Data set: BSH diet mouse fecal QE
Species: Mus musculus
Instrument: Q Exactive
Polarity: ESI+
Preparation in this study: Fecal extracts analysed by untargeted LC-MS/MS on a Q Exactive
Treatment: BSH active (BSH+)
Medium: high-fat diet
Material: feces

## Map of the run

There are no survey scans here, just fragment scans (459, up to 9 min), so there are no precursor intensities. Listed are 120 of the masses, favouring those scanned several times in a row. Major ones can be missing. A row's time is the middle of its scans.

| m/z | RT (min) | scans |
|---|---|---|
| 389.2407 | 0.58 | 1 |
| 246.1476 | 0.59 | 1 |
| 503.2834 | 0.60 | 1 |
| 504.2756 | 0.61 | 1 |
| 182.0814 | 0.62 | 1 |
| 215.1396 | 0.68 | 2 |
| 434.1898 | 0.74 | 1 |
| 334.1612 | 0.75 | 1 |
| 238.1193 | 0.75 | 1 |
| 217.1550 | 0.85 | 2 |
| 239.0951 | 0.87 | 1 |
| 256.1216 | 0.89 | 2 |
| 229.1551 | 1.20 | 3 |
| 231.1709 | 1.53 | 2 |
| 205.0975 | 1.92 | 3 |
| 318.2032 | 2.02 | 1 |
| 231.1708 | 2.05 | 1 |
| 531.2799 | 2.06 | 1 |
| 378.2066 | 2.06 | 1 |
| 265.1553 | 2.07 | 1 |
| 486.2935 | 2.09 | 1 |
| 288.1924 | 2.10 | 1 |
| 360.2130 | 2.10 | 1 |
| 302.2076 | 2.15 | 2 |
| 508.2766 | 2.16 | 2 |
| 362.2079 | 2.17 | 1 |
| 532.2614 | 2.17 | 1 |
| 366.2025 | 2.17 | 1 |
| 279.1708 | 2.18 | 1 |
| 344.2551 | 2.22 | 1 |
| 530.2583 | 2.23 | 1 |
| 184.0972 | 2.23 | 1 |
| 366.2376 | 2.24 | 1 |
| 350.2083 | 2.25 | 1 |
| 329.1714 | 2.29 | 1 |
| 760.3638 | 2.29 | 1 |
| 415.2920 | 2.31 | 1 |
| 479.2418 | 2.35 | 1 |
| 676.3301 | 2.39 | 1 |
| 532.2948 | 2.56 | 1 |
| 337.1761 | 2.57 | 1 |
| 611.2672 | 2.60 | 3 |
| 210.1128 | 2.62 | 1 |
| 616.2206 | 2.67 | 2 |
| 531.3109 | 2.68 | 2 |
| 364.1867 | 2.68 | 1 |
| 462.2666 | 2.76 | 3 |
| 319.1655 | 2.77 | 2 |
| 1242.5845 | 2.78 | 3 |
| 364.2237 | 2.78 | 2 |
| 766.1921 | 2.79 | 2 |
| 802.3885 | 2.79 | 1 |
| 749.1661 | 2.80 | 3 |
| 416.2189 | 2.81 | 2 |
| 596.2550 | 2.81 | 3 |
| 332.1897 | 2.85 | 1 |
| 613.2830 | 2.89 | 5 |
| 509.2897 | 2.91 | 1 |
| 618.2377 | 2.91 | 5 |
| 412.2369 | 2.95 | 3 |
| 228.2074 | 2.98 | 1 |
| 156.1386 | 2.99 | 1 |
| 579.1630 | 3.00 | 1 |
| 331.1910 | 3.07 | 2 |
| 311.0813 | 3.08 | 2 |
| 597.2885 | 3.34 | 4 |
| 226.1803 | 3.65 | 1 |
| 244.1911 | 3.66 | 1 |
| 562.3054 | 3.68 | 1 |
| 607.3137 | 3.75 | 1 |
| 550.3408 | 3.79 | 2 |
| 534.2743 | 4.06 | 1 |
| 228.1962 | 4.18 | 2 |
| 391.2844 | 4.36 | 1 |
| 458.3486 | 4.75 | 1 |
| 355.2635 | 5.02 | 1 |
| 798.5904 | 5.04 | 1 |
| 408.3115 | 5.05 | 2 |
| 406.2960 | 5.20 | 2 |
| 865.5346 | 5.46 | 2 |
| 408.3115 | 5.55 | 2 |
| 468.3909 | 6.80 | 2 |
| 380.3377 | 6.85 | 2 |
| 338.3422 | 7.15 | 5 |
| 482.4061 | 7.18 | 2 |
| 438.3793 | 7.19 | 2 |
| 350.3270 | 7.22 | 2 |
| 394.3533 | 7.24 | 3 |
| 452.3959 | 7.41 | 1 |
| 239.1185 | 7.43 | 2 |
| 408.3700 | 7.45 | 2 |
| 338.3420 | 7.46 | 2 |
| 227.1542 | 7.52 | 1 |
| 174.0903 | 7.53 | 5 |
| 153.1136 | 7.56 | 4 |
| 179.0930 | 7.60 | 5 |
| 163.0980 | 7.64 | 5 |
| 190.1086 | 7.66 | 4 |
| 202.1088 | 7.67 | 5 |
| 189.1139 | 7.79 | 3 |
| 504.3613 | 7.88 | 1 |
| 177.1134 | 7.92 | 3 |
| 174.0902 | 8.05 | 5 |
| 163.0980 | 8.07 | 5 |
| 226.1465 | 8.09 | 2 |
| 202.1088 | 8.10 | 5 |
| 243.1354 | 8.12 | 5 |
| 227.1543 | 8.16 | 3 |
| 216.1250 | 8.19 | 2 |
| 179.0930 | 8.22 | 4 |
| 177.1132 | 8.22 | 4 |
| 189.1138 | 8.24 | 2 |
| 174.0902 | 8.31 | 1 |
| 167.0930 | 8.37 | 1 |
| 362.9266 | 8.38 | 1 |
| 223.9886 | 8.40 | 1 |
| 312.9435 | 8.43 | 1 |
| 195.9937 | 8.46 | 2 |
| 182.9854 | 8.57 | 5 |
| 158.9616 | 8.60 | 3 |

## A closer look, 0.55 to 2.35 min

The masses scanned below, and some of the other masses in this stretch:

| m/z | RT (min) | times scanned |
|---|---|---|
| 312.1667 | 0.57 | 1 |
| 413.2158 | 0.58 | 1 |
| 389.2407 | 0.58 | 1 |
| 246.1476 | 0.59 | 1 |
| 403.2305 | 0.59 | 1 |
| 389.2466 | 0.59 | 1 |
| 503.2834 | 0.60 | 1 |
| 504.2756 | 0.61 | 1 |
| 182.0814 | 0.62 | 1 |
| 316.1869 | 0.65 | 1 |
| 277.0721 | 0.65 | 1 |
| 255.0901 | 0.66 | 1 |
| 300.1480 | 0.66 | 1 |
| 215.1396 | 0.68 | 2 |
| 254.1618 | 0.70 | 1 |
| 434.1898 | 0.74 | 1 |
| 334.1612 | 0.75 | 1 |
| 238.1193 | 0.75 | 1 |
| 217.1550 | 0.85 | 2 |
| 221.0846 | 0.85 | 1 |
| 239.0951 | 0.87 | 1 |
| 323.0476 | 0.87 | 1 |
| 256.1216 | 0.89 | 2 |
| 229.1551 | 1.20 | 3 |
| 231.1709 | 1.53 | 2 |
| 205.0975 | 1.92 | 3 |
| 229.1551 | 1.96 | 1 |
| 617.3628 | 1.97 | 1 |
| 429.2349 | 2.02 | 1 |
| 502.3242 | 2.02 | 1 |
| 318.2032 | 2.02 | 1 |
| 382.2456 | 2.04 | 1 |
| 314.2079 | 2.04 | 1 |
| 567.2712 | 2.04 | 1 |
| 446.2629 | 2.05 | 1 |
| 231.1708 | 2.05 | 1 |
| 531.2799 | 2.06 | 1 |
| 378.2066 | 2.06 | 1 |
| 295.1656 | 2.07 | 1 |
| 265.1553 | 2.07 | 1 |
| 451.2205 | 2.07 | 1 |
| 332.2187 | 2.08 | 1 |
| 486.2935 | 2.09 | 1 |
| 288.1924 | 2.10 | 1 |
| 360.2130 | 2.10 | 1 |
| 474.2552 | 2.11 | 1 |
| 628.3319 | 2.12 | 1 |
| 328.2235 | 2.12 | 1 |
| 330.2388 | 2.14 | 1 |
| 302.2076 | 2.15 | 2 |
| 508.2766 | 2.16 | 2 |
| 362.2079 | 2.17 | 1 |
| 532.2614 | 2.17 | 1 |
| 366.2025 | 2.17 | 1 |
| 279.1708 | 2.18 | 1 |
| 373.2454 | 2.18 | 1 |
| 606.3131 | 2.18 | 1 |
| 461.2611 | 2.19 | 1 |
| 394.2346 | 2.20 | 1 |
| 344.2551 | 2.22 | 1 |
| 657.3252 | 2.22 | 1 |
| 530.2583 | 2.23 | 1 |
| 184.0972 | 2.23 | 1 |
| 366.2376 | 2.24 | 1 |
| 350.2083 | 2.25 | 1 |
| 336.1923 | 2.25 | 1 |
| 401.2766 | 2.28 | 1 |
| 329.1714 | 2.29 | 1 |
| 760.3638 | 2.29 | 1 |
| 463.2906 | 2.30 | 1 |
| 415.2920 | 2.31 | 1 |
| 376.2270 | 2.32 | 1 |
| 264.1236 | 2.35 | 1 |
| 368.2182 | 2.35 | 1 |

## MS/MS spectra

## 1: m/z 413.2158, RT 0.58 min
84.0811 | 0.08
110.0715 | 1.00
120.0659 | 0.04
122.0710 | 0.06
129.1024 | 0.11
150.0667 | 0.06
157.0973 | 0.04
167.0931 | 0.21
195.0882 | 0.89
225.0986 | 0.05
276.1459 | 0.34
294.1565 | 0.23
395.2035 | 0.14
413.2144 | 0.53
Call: Fragments with one fitting formula: 167.0931 C7H11N4O+, 129.1024 C6H13N2O+, 110.0715 C5H8N3+, 84.0811 C5H10N+. Possible markers: 110.0715 (histidine immonium). Ranked ion formulas (unconfirmed): C17H29N6O6+, score 0.35. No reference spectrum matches.

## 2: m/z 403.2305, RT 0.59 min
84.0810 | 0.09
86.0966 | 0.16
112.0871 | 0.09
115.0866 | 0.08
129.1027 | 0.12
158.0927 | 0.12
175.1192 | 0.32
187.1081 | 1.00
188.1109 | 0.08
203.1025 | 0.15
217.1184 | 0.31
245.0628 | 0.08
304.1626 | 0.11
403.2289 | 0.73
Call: Ion formula probably C16H31N6O6+. Confidence 0.56.
Peak assignments: m/z 403.2289 C16H31N6O6+ (precursor); m/z 304.1626 C11H22N5O5+; m/z 245.0628 C6H9N6O5+; m/z 217.1184 C9H17N2O4+; m/z 203.1025 C8H15N2O4+; m/z 187.1081 C8H15N2O3+; m/z 175.1192 C6H15N4O2+; m/z 158.0927 C6H12N3O2+; m/z 129.1027 C6H13N2O+; m/z 115.0866 C5H11N2O+; m/z 112.0871 C5H10N3+; m/z 86.0966 C5H12N+; m/z 84.0810 C5H10N+
Candidates for C16H30N6O6 [M+H]+, with the chance of each: isoleucylaspartylarginine, CCC(C)C(N)C(=O)NC(CC(=O)O)C(=O)NC(CCCN=C(N)N)C(=O)O, p=0.10; Asp-Ile-Arg, CCC(C)C(NC(=O)C(N)CC(=O)O)C(=O)NC(CCCN=C(N)N)C(=O)O, p=0.05; aspartylleucylarginine, CC(C)CC(NC(=O)C(N)CC(=O)O)C(=O)NC(CCCN=C(N)N)C(=O)O, p=0.05; none of these, p=0.80

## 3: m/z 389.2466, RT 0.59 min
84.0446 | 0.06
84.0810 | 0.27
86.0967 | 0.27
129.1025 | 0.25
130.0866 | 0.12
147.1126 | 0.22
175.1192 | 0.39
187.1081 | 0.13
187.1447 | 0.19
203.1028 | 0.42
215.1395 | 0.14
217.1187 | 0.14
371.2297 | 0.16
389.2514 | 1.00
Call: Fragments with one fitting formula: 147.1126 C6H15N2O2+, 130.0866 C6H12NO2+, 129.1025 C6H13N2O+, 86.0967 C5H12N+, 84.0810 C5H10N+, 84.0446 C4H6NO+. Possible markers: 86.0967 (leucine or isoleucine immonium), 84.0810 (lysine or pipecolate immonium), 84.0446 (glutamate or glutamine fragment). Formula: undetermined. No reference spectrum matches.

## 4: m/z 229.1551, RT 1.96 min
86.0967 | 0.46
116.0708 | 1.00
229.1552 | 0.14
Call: Ion C11H21N2O3+, likely [M+H]+ of C11H20N2O3; structure open. Confidence 0.99.
Peak assignments: m/z 229.1552 C11H21N2O3+ (precursor); m/z 116.0708 C5H10NO2+; m/z 86.0967 C5H12N+
Candidates for C11H20N2O3 [M+H]+, with the chance of each: H-Ile-Pro-OH, CCC(C)C(N)C(=O)N1CCCC1C(=O)O, p=0.29; Leucylproline, CC(C)CC(N)C(=O)N1CCCC1C(=O)O, p=0.17; none of these, p=0.54

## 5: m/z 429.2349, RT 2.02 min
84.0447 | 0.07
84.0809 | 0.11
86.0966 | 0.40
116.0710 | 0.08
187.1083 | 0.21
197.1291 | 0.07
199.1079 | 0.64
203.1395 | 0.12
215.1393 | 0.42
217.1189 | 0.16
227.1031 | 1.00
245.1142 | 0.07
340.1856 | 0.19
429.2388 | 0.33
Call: Ion formula probably C19H33N4O7+. The call may need more than this one scan. Confidence 0.77.
Peak assignments: m/z 429.2388 C19H33N4O7+ (precursor); m/z 245.1142 C10H17N2O5+; m/z 227.1031 C10H15N2O4+; m/z 217.1189 C9H17N2O4+; m/z 215.1393 C10H19N2O3+; m/z 203.1395 C9H19N2O3+; m/z 199.1079 C9H15N2O3+; m/z 197.1291 C10H17N2O2+; m/z 187.1083 C8H15N2O3+; m/z 116.0710 C5H10NO2+; m/z 86.0966 C5H12N+; m/z 84.0809 C5H10N+; m/z 84.0447 C4H6NO+

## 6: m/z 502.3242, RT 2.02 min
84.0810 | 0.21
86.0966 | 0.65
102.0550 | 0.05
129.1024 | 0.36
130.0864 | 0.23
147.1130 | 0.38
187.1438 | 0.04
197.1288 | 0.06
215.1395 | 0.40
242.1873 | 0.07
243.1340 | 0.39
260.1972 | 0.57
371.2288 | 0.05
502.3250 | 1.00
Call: Ion C23H44N5O7+, likely [M+H]+ of C23H43N5O7; structure open. Confidence 0.99.
Peak assignments: m/z 502.3250 C23H44N5O7+ (precursor); m/z 371.2288 C17H31N4O5+; m/z 260.1972 C12H26N3O3+; m/z 243.1340 C11H19N2O4+; m/z 242.1873 C12H24N3O2+; m/z 215.1395 C10H19N2O3+; m/z 197.1288 C10H17N2O2+; m/z 187.1438 C9H19N2O2+; m/z 147.1130 C6H15N2O2+; m/z 130.0864 C6H12NO2+; m/z 129.1024 C6H13N2O+; m/z 102.0550 C4H8NO2+; m/z 86.0966 C5H12N+; m/z 84.0810 C5H10N+

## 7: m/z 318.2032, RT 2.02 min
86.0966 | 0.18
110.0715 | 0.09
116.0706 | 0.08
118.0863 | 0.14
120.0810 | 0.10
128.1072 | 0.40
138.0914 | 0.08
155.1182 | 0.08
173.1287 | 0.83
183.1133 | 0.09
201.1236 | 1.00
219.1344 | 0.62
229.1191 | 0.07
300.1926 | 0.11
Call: Ion C14H28N3O5+, likely [M+H]+ of C14H27N3O5; structure open. Confidence 1.00.
Peak assignments: m/z 300.1926 C14H26N3O4+; m/z 229.1191 C10H17N2O4+; m/z 219.1344 C9H19N2O4+; m/z 201.1236 C9H17N2O3+; m/z 183.1133 C9H15N2O2+; m/z 173.1287 C8H17N2O2+; m/z 155.1182 C8H15N2O+; m/z 138.0914 C8H12NO+; m/z 128.1072 C7H14NO+; m/z 120.0810 C8H10N+; m/z 118.0863 C5H12NO2+; m/z 116.0706 C5H10NO2+; m/z 110.0715 C5H8N3+; m/z 86.0966 C5H12N+
Candidates for C14H27N3O5 [M+H]+, with the chance of each: Val-Thr-Val, CC(C)C(N)C(=O)NC(C(=O)NC(C(=O)O)C(C)C)C(C)O, p=0.24; none of these, p=0.76

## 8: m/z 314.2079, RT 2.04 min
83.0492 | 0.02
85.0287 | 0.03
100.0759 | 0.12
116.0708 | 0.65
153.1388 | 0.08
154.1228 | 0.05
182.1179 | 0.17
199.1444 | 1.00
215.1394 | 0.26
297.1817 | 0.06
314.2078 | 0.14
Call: Ion C15H28N3O4+, likely [M+H]+ of C15H27N3O4; structure open. Confidence 0.99.
Peak assignments: m/z 314.2078 C15H28N3O4+ (precursor); m/z 297.1817 C15H25N2O4+; m/z 215.1394 C10H19N2O3+; m/z 199.1444 C10H19N2O2+; m/z 182.1179 C10H16NO2+; m/z 154.1228 C9H16NO+; m/z 153.1388 C9H17N2+; m/z 116.0708 C5H10NO2+; m/z 100.0759 C5H10NO+

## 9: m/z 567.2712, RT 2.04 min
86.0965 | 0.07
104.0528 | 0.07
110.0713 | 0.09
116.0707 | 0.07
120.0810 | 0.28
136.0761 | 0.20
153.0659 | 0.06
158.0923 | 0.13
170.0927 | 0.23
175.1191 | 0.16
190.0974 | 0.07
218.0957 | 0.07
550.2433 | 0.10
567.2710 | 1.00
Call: Ion formula probably C24H39N8O6S+. Confidence 0.68. Class: Polypeptides.
Peak assignments: m/z 567.2710 C24H39N8O6S+ (precursor); m/z 218.0957 C8H16N3O2S+; m/z 190.0974 C10H12N3O+; m/z 175.1191 C6H15N4O2+; m/z 170.0927 C7H12N3O2+; m/z 158.0923 C6H12N3O2+; m/z 153.0659 C7H9N2O2+; m/z 136.0761 C8H10NO+; m/z 120.0810 C8H10N+; m/z 116.0707 C5H10NO2+; m/z 110.0713 C5H8N3+; m/z 104.0528 C4H10NS+; m/z 86.0965 C5H12N+
Candidates for C24H38N8O6S [M+H]+, with the chance of each: CSCCC(NC(=O)C(N)CC(N)=O)C(=O)NC(Cc1ccccc1)C(=O)NC(CCCNC(=N)N)C(=O)O (in silico), p=0.06; CSCCC(NC(=O)C(CC(N)=O)NC(=O)C(N)Cc1ccccc1)C(=O)NC(CCCNC(=N)N)C(=O)O (in silico), p=0.05; CSCCC(N)C(=O)NC(CC(N)=O)C(=O)NC(Cc1ccccc1)C(=O)NC(CCCNC(=N)N)C(=O)O (in silico), p=0.03; none of these, p=0.86

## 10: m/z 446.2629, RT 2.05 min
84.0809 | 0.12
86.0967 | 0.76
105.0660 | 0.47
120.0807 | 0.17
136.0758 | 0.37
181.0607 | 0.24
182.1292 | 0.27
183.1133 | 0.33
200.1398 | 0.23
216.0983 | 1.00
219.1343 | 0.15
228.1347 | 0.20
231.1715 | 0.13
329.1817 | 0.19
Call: Fragments with one fitting formula: 136.0758 C8H10NO+, 120.0807 C8H10N+, 105.0660 C3H9N2O2+, 86.0967 C5H12N+, 84.0809 C5H10N+. Possible markers: 136.0758 (tyrosine immonium), 120.0807 (phenylalanine immonium), 86.0967 (leucine or isoleucine immonium). Ranked ion formulas (unconfirmed): C22H37N3NaO5+, score 0.26. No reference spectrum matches.

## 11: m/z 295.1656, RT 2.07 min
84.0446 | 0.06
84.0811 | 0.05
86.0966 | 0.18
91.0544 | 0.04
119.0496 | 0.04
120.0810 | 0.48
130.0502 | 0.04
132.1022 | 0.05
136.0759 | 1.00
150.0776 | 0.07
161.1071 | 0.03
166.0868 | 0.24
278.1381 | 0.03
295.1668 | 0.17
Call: Formula C15H22N2O4, ion [M+H]+. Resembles H-Tyr-Leu-OH (CC(C)CC(NC(=O)C(N)Cc1ccc(O)cc1)C(=O)O) but not peak for peak; possibly an isomer.
Peak assignments: m/z 295.1668 C15H23N2O4+ (precursor); m/z 278.1381 C15H20NO4+; m/z 166.0868 C9H12NO2+; m/z 136.0759 C8H10NO+; m/z 132.1022 C6H14NO2+; m/z 120.0810 C8H10N+; m/z 119.0496 C8H7O+; m/z 91.0544 C7H7+; m/z 86.0966 C5H12N+; m/z 84.0811 C5H10N+; m/z 84.0446 C4H6NO+

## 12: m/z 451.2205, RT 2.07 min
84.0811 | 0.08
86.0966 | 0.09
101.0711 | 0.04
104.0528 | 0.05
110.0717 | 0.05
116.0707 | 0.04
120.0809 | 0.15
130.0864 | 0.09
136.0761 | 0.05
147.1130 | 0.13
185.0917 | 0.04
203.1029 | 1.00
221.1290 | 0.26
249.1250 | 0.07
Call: Fragments with one fitting formula: 147.1130 C6H15N2O2+, 130.0864 C6H12NO2+, 120.0809 C8H10N+, 110.0717 C5H8N3+, 86.0966 C5H12N+, 84.0811 C5H10N+. Possible markers: 120.0809 (phenylalanine immonium). Formula: undetermined. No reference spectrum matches.

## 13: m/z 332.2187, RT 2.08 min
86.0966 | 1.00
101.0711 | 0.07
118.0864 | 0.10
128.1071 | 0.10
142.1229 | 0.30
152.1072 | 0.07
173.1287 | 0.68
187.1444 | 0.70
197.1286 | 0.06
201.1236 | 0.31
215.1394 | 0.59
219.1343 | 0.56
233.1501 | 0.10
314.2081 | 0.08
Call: Ion C15H30N3O5+, likely [M+H]+ of C15H29N3O5; structure open. Confidence 0.96.
Peak assignments: m/z 314.2081 C15H28N3O4+; m/z 233.1501 C10H21N2O4+; m/z 219.1343 C9H19N2O4+; m/z 215.1394 C10H19N2O3+; m/z 201.1236 C9H17N2O3+; m/z 197.1286 C10H17N2O2+; m/z 187.1444 C9H19N2O2+; m/z 173.1287 C8H17N2O2+; m/z 152.1072 C9H14NO+; m/z 142.1229 C8H16NO+; m/z 128.1071 C7H14NO+; m/z 118.0864 C5H12NO2+; m/z 101.0711 C4H9N2O+; m/z 86.0966 C5H12N+
Candidates for C15H29N3O5 [M+H]+, with the chance of each: Val-Thr-Ile, CCC(C)C(NC(=O)C(NC(=O)C(N)C(C)C)C(C)O)C(=O)O, p=0.08; Val-Thr-Leu, CC(C)CC(NC(=O)C(NC(=O)C(N)C(C)C)C(C)O)C(=O)O, p=0.06; none of these, p=0.86

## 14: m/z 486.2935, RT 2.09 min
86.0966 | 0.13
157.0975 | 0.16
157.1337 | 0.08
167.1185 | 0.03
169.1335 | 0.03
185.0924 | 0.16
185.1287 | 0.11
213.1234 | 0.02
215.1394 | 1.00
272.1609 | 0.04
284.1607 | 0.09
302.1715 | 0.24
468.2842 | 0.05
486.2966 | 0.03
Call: Ion C22H40N5O7+, likely [M+H]+ of C22H39N5O7; structure open. Confidence 0.96.
Peak assignments: m/z 486.2966 C22H40N5O7+ (precursor); m/z 302.1715 C13H24N3O5+; m/z 284.1607 C13H22N3O4+; m/z 272.1609 C12H22N3O4+; m/z 215.1394 C10H19N2O3+; m/z 185.1287 C9H17N2O2+; m/z 185.0924 C8H13N2O3+; m/z 157.1337 C8H17N2O+; m/z 157.0975 C7H13N2O2+; m/z 86.0966 C5H12N+
Candidates for C22H39N5O7 [M+H]+, with the chance of each: CC(C)CC(NC(=O)C(C)N)C(=O)NC(CO)C(=O)N1CCCC1C(=O)NC(C(=O)O)C(C)C (in silico), p=0.06; CC(C)CC(N)C(=O)NC(C)C(=O)NC(CO)C(=O)N1CCCC1C(=O)NC(C(=O)O)C(C)C (in silico), p=0.06; none of these, p=0.88

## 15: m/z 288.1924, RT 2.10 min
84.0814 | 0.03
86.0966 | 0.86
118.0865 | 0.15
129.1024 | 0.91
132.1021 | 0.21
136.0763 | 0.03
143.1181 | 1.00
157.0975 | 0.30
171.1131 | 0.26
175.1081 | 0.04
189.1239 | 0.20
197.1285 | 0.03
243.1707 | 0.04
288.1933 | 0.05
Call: Ion C13H26N3O4+, likely [M+H]+ of C13H25N3O4; structure open. Confidence 0.97.
Peak assignments: m/z 288.1933 C13H26N3O4+ (precursor); m/z 243.1707 C12H23N2O3+; m/z 189.1239 C8H17N2O3+; m/z 175.1081 C7H15N2O3+; m/z 171.1131 C8H15N2O2+; m/z 157.0975 C7H13N2O2+; m/z 143.1181 C7H15N2O+; m/z 132.1021 C6H14NO2+; m/z 129.1024 C6H13N2O+; m/z 118.0865 C5H12NO2+; m/z 86.0966 C5H12N+
Candidates for C13H25N3O4 [M+H]+, with the chance of each: Gly-Val-Leu, CC(C)CC(NC(=O)C(NC(=O)CN)C(C)C)C(=O)O, p=0.10; Gly-Leu-Val, CC(C)CC(NC(=O)CN)C(=O)NC(C(=O)O)C(C)C, p=0.08; Leu-Gly-Val, CC(C)CC(N)C(=O)NCC(=O)NC(C(=O)O)C(C)C, p=0.07; Gly-Ile-Val, CCC(C)C(NC(=O)CN)C(=O)NC(C(=O)O)C(C)C, p=0.06; Gly-Val-Ile, CCC(C)C(NC(=O)C(NC(=O)CN)C(C)C)C(=O)O, p=0.05; none of these, p=0.64

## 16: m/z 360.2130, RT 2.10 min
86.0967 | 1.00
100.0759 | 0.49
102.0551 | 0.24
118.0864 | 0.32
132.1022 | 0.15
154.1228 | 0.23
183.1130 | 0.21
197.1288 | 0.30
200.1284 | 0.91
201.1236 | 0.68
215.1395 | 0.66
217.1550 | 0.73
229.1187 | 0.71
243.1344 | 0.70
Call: Ion C16H30N3O6+, likely [M+H]+ of C16H29N3O6; structure open. Confidence 0.96.
Peak assignments: m/z 243.1344 C11H19N2O4+; m/z 229.1187 C10H17N2O4+; m/z 217.1550 C10H21N2O3+; m/z 215.1395 C10H19N2O3+; m/z 201.1236 C9H17N2O3+; m/z 200.1284 C10H18NO3+; m/z 197.1288 C10H17N2O2+; m/z 183.1130 C9H15N2O2+; m/z 154.1228 C9H16NO+; m/z 132.1022 C6H14NO2+; m/z 118.0864 C5H12NO2+; m/z 102.0551 C4H8NO2+; m/z 100.0759 C5H10NO+; m/z 86.0967 C5H12N+

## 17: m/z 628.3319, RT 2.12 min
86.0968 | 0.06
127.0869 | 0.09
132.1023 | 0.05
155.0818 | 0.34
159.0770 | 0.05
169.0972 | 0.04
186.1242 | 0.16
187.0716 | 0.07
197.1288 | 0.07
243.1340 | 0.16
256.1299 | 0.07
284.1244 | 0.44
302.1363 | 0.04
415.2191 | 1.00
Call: Ion C27H46N7O10+, likely [M+H]+ of C27H45N7O10; structure open. Confidence 0.89.
Peak assignments: m/z 415.2191 C18H31N4O7+; m/z 302.1363 C13H16N7O2+; m/z 284.1244 C12H18N3O5+; m/z 256.1299 C11H18N3O4+; m/z 243.1340 C11H19N2O4+; m/z 197.1288 C10H17N2O2+; m/z 187.0716 C7H11N2O4+; m/z 186.1242 C8H16N3O2+; m/z 169.0972 C8H13N2O2+; m/z 159.0770 C6H11N2O3+; m/z 155.0818 C7H11N2O2+; m/z 132.1023 C6H14NO2+; m/z 127.0869 C6H11N2O+; m/z 86.0968 C5H12N+

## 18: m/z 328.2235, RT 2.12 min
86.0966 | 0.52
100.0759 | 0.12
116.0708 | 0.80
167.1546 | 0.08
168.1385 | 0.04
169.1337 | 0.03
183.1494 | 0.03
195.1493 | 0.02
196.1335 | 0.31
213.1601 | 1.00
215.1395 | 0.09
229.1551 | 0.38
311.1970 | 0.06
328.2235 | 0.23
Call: Ion C16H30N3O4+, likely [M+H]+ of C16H29N3O4; structure open. Confidence 0.98.
Peak assignments: m/z 328.2235 C16H30N3O4+ (precursor); m/z 311.1970 C16H27N2O4+; m/z 229.1551 C11H21N2O3+; m/z 215.1395 C10H19N2O3+; m/z 213.1601 C11H21N2O2+; m/z 196.1335 C11H18NO2+; m/z 168.1385 C10H18NO+; m/z 167.1546 C10H19N2+; m/z 116.0708 C5H10NO2+; m/z 100.0759 C5H10NO+; m/z 86.0966 C5H12N+
Candidates for C16H29N3O4 [M+H]+, with the chance of each: Val-Leu-Pro, CC(C)CC(NC(=O)C(N)C(C)C)C(=O)N1CCCC1C(=O)O, p=0.15; Val-Ile-Pro, CCC(C)C(NC(=O)C(N)C(C)C)C(=O)N1CCCC1C(=O)O, p=0.10; Ile-Val-Pro, CCC(C)C(N)C(=O)NC(C(=O)N1CCCC1C(=O)O)C(C)C, p=0.05; Leu-Val-Pro, CC(C)CC(N)C(=O)NC(C(=O)N1CCCC1C(=O)O)C(C)C, p=0.05; none of these, p=0.65

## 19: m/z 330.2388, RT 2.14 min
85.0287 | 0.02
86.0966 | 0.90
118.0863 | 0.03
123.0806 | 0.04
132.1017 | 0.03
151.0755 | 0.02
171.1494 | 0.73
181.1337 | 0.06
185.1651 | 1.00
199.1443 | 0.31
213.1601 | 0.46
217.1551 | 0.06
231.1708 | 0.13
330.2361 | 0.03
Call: Ion C16H32N3O4+, likely [M+H]+ of C16H31N3O4; structure open. Confidence 0.97.
Peak assignments: m/z 330.2361 C16H32N3O4+ (precursor); m/z 231.1708 C11H23N2O3+; m/z 217.1551 C10H21N2O3+; m/z 213.1601 C11H21N2O2+; m/z 199.1443 C10H19N2O2+; m/z 185.1651 C10H21N2O+; m/z 181.1337 C10H17N2O+; m/z 171.1494 C9H19N2O+; m/z 86.0966 C5H12N+
Candidates for C16H31N3O4 [M+H]+, with the chance of each: Leu-Val-Val, CC(C)CC(N)C(=O)NC(C(=O)NC(C(=O)O)C(C)C)C(C)C, p=0.08; Ile-Val-Val, CCC(C)C(N)C(=O)NC(C(=O)NC(C(=O)O)C(C)C)C(C)C, p=0.04; none of these, p=0.88

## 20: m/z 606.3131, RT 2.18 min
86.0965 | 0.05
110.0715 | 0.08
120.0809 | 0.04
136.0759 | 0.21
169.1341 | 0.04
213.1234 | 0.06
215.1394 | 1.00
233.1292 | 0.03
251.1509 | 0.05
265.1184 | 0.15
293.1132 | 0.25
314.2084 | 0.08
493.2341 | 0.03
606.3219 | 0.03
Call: Ion formula C29H44N5O9+; adduct and structure open. Confidence 0.99.
Peak assignments: m/z 314.2084 C15H28N3O4+; m/z 293.1132 C14H17N2O5+; m/z 265.1184 C13H17N2O4+; m/z 251.1509 C12H19N4O2+; m/z 215.1394 C10H19N2O3+; m/z 213.1234 C10H17N2O3+; m/z 169.1341 C9H17N2O+; m/z 136.0759 C8H10NO+; m/z 110.0715 C5H8N3+; m/z 86.0965 C5H12N+

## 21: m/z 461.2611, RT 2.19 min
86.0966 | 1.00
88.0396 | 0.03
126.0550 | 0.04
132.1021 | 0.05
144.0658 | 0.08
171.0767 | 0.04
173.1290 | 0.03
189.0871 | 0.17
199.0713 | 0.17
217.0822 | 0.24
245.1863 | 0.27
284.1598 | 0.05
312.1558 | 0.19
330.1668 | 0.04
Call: Ion C20H37N4O8+, likely [M+H]+ of C20H36N4O8; structure open. Confidence 0.97.
Peak assignments: m/z 312.1558 C14H22N3O5+; m/z 245.1863 C12H25N2O3+; m/z 217.0822 C8H13N2O5+; m/z 199.0713 C8H11N2O4+; m/z 189.0871 C7H13N2O4+; m/z 171.0767 C7H11N2O3+; m/z 144.0658 C6H10NO3+; m/z 132.1021 C6H14NO2+; m/z 86.0966 C5H12N+

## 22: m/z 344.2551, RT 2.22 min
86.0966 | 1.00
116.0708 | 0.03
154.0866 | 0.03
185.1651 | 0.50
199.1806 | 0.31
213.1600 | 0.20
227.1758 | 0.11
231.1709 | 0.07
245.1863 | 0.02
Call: Tentatively Val-Leu-Ile, CCC(C)C(NC(=O)C(CC(C)C)NC(=O)C(N)C(C)C)C(=O)O or a related isomer (C17H33N3O4, [M+H]+). Confidence 0.51.
Peak assignments: m/z 231.1709 C11H23N2O3+; m/z 227.1758 C12H23N2O2+; m/z 213.1600 C11H21N2O2+; m/z 199.1806 C11H23N2O+; m/z 185.1651 C10H21N2O+; m/z 86.0966 C5H12N+

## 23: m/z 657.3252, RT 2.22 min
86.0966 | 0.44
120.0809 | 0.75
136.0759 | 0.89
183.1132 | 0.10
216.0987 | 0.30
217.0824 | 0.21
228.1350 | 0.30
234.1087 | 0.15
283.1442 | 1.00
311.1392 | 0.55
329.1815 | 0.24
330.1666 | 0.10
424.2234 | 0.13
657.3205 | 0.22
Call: Ion C32H45N6O9+, likely [M+H]+ of C32H44N6O9; structure open. Confidence 1.00. Class: Carboxylic acids and derivatives.
Peak assignments: m/z 657.3205 C32H45N6O9+ (precursor); m/z 424.2234 C24H30N3O4+; m/z 330.1666 C14H24N3O6+; m/z 311.1392 C18H19N2O3+; m/z 283.1442 C17H19N2O2+; m/z 234.1087 C8H16N3O5+; m/z 228.1350 C10H18N3O3+; m/z 217.0824 C8H13N2O5+; m/z 216.0987 C8H14N3O4+; m/z 183.1132 C9H15N2O2+; m/z 136.0759 C8H10NO+; m/z 120.0809 C8H10N+; m/z 86.0966 C5H12N+
Candidates for C32H44N6O9 [M+H]+, with the chance of each: CC(C)CC(NC(=O)C(Cc1ccc(O)cc1)NC(=O)C(N)Cc1ccccc1)C(=O)NC(CC(N)=O)C(=O)NC(C(=O)O)C(C)O (in silico), p=0.19; none of these, p=0.81

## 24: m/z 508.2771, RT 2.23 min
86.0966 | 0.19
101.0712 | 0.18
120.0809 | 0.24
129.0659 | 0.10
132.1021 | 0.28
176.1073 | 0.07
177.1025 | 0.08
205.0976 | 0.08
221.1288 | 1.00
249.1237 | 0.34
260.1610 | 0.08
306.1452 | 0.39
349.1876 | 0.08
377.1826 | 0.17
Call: Comes out with scan 14, and the two masses fit one molecule, C22H39N5O7, as [M+H]+ there and [M+Na]+ here. From this scan alone: Ion C24H38N5O7+, likely [M+H]+ of C24H37N5O7; structure open. Confidence 0.99.
Peak assignments: m/z 377.1826 C18H25N4O5+; m/z 349.1876 C17H25N4O4+; m/z 306.1452 C15H20N3O4+; m/z 260.1610 C11H22N3O4+; m/z 249.1237 C13H17N2O3+; m/z 221.1288 C12H17N2O2+; m/z 205.0976 C11H13N2O2+; m/z 177.1025 C10H13N2O+; m/z 176.1073 C11H14NO+; m/z 132.1021 C6H14NO2+; m/z 129.0659 C5H9N2O2+; m/z 120.0809 C8H10N+; m/z 101.0712 C4H9N2O+; m/z 86.0966 C5H12N+
Candidates for C24H37N5O7 [M+H]+, with the chance of each: CC(C)CC(NC(=O)C(C)NC(=O)CNC(=O)C(Cc1ccccc1)NC(=O)C(N)C(C)O)C(=O)O (in silico), p=0.14; CCC(C)C(NC(=O)C(C)NC(=O)CNC(=O)C(Cc1ccccc1)NC(=O)C(N)C(C)O)C(=O)O (in silico), p=0.04; none of these, p=0.82

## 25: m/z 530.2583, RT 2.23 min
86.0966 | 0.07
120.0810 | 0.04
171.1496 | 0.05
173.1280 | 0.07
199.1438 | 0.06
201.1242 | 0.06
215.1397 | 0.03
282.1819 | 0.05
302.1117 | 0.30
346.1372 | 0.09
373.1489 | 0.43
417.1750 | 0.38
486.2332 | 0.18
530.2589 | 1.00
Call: Ion C24H37N5NaO7+, likely [M+Na]+ of C24H37N5O7; structure open. Another ion of the same compound would help confirm this. Confidence 0.91.
Peak assignments: m/z 530.2589 C24H37N5NaO7+ (precursor); m/z 486.2332 C22H33N5NaO6+; m/z 417.1750 C18H26N4NaO6+; m/z 373.1489 C16H22N4NaO5+; m/z 302.1117 C13H17N3NaO4+; m/z 282.1819 C14H24N3O3+; m/z 215.1397 C10H19N2O3+; m/z 201.1242 C9H17N2O3+; m/z 199.1438 C10H19N2O2+; m/z 173.1280 C8H17N2O2+; m/z 171.1496 C9H19N2O+; m/z 120.0810 C8H10N+; m/z 86.0966 C5H12N+

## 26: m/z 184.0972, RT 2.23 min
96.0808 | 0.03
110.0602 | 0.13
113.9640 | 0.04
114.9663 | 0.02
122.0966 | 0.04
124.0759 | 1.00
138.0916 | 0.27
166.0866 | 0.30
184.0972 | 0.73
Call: Ion C9H14NO3+, likely [M+H]+ of C9H13NO3; structure open. Confidence 0.92.
Peak assignments: m/z 184.0972 C9H14NO3+ (precursor); m/z 166.0866 C9H12NO2+; m/z 138.0916 C8H12NO+; m/z 124.0759 C7H10NO+; m/z 110.0602 C6H8NO+
Candidates for C9H13NO3 [M+H]+, with the chance of each: CC1(C)OC(=O)C2C(=O)NCCC21, p=0.07; O=C(O)CC12CCCN1C(=O)CC2 (in silico), p=0.04; none of these, p=0.89

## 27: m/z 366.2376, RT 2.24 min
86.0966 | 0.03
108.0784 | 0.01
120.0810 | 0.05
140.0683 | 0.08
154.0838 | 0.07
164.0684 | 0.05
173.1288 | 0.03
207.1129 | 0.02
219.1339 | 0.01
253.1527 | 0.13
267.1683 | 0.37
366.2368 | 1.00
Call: Appears at about the same time as scan 22, and the two masses fit one molecule, C17H33N3O4, as [M+H]+ there and [M+Na]+ here. So this ion is probably C17H33N3NaO4+.
Peak assignments: m/z 366.2368 C17H33N3NaO4+ (precursor); m/z 267.1683 C12H24N2NaO3+; m/z 253.1527 C11H22N2NaO3+; m/z 173.1288 C8H17N2O2+; m/z 164.0684 C7H11NNaO2+; m/z 154.0838 C6H13NNaO2+; m/z 140.0683 C5H11NNaO2+; m/z 120.0810 C8H10N+; m/z 86.0966 C5H12N+

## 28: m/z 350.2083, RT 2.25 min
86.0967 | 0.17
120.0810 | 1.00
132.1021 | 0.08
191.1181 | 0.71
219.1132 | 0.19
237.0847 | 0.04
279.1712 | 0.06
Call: Ion C18H28N3O4+, likely [M+H]+ of C18H27N3O4; structure open. Confidence 0.99.
Peak assignments: m/z 279.1712 C15H23N2O3+; m/z 219.1132 C12H15N2O2+; m/z 191.1181 C11H15N2O+; m/z 132.1021 C6H14NO2+; m/z 120.0810 C8H10N+; m/z 86.0967 C5H12N+
Candidates for C18H27N3O4 [M+H]+, with the chance of each: Ala-Phe-Leu, CC(C)CC(NC(=O)C(Cc1ccccc1)NC(=O)C(C)N)C(=O)O, p=0.16; Ala-Phe-Ile, CCC(C)C(NC(=O)C(Cc1ccccc1)NC(=O)C(C)N)C(=O)O, p=0.12; none of these, p=0.72

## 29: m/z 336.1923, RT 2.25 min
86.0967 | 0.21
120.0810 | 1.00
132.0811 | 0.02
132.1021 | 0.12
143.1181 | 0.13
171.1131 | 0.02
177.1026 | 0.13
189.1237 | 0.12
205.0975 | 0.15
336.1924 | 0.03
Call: Ion C17H26N3O4+, likely [M+H]+ of C17H25N3O4; structure open. Confidence 0.97.
Peak assignments: m/z 336.1924 C17H26N3O4+ (precursor); m/z 205.0975 C11H13N2O2+; m/z 189.1237 C8H17N2O3+; m/z 177.1026 C10H13N2O+; m/z 143.1181 C7H15N2O+; m/z 132.1021 C6H14NO2+; m/z 120.0810 C8H10N+; m/z 86.0967 C5H12N+
Candidates for C17H25N3O4 [M+H]+, with the chance of each: Gly-Phe-Leu, CC(C)CC(NC(=O)C(Cc1ccccc1)NC(=O)CN)C(=O)O, p=0.20; Gly-Phe-Ile, CCC(C)C(NC(=O)C(Cc1ccccc1)NC(=O)CN)C(=O)O, p=0.06; Phe-Gly-Leu, CC(C)CC(NC(=O)CNC(=O)C(N)Cc1ccccc1)C(=O)O, p=0.03; none of these, p=0.71

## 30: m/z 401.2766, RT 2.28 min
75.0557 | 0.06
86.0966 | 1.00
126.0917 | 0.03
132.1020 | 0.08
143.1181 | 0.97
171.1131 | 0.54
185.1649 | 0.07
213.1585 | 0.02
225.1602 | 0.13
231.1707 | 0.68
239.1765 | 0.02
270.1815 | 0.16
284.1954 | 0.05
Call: Ion C19H37N4O5+, likely [M+H]+ of C19H36N4O5; structure open. Confidence 0.91.
Peak assignments: m/z 270.1815 C13H24N3O3+; m/z 231.1707 C11H23N2O3+; m/z 225.1602 C12H21N2O2+; m/z 185.1649 C10H21N2O+; m/z 171.1131 C8H15N2O2+; m/z 143.1181 C7H15N2O+; m/z 132.1020 C6H14NO2+; m/z 86.0966 C5H12N+; m/z 75.0557 C2H7N2O+

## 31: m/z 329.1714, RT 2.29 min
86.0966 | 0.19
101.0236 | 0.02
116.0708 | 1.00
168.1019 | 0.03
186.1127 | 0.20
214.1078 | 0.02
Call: Ion C15H25N2O6+, likely [M+H]+ of C15H24N2O6; structure open. Confidence 1.00.
Peak assignments: m/z 186.1127 C9H16NO3+; m/z 116.0708 C5H10NO2+; m/z 86.0966 C5H12N+
Candidates for C15H24N2O6 [M+H]+, with the chance of each: CCC(C)C(NC(=O)CCC(=O)O)C(=O)N1CCCC1C(=O)O (in silico), p=0.16; CC(C)CC(NC(=O)CC(O)C=O)C(=O)N1CCCC1C(=O)O, p=0.05; none of these, p=0.79

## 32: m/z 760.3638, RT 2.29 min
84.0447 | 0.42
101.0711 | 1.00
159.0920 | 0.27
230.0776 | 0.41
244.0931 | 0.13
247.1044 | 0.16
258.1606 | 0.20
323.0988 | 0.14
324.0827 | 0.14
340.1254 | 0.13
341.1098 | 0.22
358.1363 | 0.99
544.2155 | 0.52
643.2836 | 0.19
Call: Ion C34H50N9O11+, likely [M+H]+ of C34H49N9O11; structure open. Confidence 0.95.
Peak assignments: m/z 643.2836 C29H39N8O9+; m/z 544.2155 C24H30N7O8+; m/z 358.1363 C13H20N5O7+; m/z 341.1098 C13H17N4O7+; m/z 340.1254 C13H18N5O6+; m/z 324.0827 C13H14N3O7+; m/z 323.0988 C13H15N4O6+; m/z 258.1606 C15H20N3O+; m/z 247.1044 C8H15N4O5+; m/z 244.0931 C9H14N3O5+; m/z 230.0776 C8H12N3O5+; m/z 159.0920 C10H11N2+; m/z 101.0711 C4H9N2O+; m/z 84.0447 C4H6NO+
Candidates for C34H49N9O11 [M+H]+, with the chance of each: CC(C)C(NC(=O)C(NC(=O)C(Cc1c[nH]c2ccccc12)NC(=O)C(CCC(N)=O)NC(=O)C(CC(=O)O)NC(=O)C(N)CC(N)=O)C(C)C)C(=O)O (in silico), p=0.20; none of these, p=0.80

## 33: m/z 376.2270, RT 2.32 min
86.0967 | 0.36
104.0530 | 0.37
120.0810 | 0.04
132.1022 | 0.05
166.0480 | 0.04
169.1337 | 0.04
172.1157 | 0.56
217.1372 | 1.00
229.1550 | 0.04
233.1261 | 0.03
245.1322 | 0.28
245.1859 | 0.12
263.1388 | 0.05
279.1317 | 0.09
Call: Ion C17H34N3O4S+, likely [M+H]+ of C17H33N3O4S; structure open. Confidence 0.97. Class: Carboxylic acids and derivatives.
Peak assignments: m/z 245.1859 C12H25N2O3+; m/z 245.1322 C11H21N2O2S+; m/z 229.1550 C11H21N2O3+; m/z 217.1372 C10H21N2OS+; m/z 172.1157 C9H18NS+; m/z 169.1337 C9H17N2O+; m/z 132.1022 C6H14NO2+; m/z 104.0530 C4H10NS+; m/z 86.0967 C5H12N+

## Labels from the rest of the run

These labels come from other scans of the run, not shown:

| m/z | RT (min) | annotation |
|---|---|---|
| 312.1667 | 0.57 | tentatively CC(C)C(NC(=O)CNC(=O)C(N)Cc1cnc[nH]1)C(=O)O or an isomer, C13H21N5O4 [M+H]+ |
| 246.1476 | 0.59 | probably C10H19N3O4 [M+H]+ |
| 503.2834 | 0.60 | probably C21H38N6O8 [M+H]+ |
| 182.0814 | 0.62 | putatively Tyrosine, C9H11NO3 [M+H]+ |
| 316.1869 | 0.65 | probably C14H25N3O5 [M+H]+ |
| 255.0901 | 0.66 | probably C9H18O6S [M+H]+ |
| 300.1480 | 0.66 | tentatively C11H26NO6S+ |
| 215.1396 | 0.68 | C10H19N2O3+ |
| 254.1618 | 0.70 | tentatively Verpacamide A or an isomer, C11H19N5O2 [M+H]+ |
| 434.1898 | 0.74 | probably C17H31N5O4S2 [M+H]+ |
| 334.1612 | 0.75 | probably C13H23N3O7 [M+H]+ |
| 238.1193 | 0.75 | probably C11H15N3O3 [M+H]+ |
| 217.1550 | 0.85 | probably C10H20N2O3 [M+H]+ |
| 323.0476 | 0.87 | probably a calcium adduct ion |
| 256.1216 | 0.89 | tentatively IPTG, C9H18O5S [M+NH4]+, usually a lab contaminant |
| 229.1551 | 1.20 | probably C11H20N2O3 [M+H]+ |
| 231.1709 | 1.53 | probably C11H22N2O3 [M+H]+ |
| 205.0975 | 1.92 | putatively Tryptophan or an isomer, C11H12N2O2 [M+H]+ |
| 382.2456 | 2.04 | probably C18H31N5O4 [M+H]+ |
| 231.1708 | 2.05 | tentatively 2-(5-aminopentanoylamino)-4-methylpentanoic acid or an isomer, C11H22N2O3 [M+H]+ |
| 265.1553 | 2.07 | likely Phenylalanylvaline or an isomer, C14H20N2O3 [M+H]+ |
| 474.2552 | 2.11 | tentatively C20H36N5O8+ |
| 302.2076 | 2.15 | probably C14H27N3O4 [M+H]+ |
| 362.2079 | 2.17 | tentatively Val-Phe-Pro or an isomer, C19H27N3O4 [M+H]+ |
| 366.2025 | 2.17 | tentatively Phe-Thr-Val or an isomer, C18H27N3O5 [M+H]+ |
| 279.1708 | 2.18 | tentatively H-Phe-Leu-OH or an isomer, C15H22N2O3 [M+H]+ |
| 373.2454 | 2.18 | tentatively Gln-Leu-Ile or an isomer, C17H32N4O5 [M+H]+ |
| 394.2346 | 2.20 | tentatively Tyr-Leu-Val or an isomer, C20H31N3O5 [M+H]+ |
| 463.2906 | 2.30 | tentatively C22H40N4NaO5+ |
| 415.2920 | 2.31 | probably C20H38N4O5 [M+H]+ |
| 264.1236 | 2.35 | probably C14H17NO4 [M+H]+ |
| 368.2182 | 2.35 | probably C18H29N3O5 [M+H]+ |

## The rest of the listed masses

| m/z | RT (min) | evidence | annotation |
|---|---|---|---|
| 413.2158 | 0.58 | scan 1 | no label |
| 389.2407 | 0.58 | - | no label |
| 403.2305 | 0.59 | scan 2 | tentatively C16H31N6O6+ |
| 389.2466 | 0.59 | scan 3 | no label |
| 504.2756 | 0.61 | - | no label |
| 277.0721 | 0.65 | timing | probably [M+Na]+ of the molecule that gives 255.0901 (C9H18O6S) |
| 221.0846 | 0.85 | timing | probably [M+H-H2O]+ of the molecule that gives 256.1216 (tentatively IPTG), usually a lab contaminant |
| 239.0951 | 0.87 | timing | probably [M+H]+ of the molecule that gives 256.1216 (tentatively IPTG), usually a lab contaminant |
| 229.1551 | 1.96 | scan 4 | probably C11H20N2O3 [M+H]+ |
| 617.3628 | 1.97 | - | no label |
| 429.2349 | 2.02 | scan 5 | tentatively C19H33N4O7+ |
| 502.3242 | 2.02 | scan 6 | probably C23H43N5O7 [M+H]+ |
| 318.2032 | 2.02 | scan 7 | probably C14H27N3O5 [M+H]+ |
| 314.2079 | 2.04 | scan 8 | probably C15H27N3O4 [M+H]+ |
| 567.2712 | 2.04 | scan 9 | tentatively C24H39N8O6S+ |
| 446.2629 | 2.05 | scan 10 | no label |
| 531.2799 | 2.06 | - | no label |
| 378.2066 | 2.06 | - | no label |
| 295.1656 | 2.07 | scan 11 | tentatively H-Tyr-Leu-OH or an isomer, C15H22N2O4 [M+H]+ |
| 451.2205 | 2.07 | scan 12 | no label |
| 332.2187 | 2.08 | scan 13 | probably C15H29N3O5 [M+H]+ |
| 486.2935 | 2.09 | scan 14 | probably C22H39N5O7 [M+H]+ |
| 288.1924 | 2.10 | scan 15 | probably C13H25N3O4 [M+H]+ |
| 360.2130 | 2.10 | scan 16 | probably C16H29N3O6 [M+H]+ |
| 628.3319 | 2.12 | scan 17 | probably C27H45N7O10 [M+H]+ |
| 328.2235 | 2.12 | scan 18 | probably C16H29N3O4 [M+H]+ |
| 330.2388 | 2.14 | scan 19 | probably C16H31N3O4 [M+H]+ |
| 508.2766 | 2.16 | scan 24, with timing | probably C24H37N5O7 [M+H]+, though it may just be [M+Na]+ of the molecule that gives 486.2935 (C22H39N5O7) |
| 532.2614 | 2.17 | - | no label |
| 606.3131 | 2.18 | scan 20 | C29H44N5O9+ |
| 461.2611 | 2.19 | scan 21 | probably C20H36N4O8 [M+H]+ |
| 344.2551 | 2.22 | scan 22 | tentatively Val-Leu-Ile or an isomer, C17H33N3O4 [M+H]+ |
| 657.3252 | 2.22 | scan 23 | probably C32H44N6O9 [M+H]+ |
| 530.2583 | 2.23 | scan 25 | probably C24H37N5O7 [M+Na]+ |
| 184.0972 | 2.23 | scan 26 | probably C9H13NO3 [M+H]+ |
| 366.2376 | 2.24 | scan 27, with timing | probably [M+Na]+ of the molecule that gives 344.2551 (tentatively Val-Leu-Ile or an isomer) |
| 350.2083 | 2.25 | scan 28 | probably C18H27N3O4 [M+H]+ |
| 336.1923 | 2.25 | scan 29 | probably C17H25N3O4 [M+H]+ |
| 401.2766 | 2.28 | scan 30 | probably C19H36N4O5 [M+H]+ |
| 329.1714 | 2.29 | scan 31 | probably C15H24N2O6 [M+H]+ |
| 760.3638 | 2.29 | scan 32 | probably C34H49N9O11 [M+H]+ |
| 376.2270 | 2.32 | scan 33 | probably C17H33N3O4S [M+H]+ |

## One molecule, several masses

- At 0.66 min, 2 masses probably come from one molecule, C9H18O6S: 255.0901 [M+H]+ and 277.0721 [M+Na]+.
- At 0.89 min, 3 masses probably come from one molecule, tentatively IPTG (C9H18O5S), usually a lab contaminant: 256.1216 [M+NH4]+, 239.0951 [M+H]+ and 221.0846 [M+H-H2O]+.
- At 2.22 min, 2 masses probably come from one molecule, tentatively Val-Leu-Ile or an isomer (C17H33N3O4): 344.2551 [M+H]+ and 366.2376 [M+Na]+.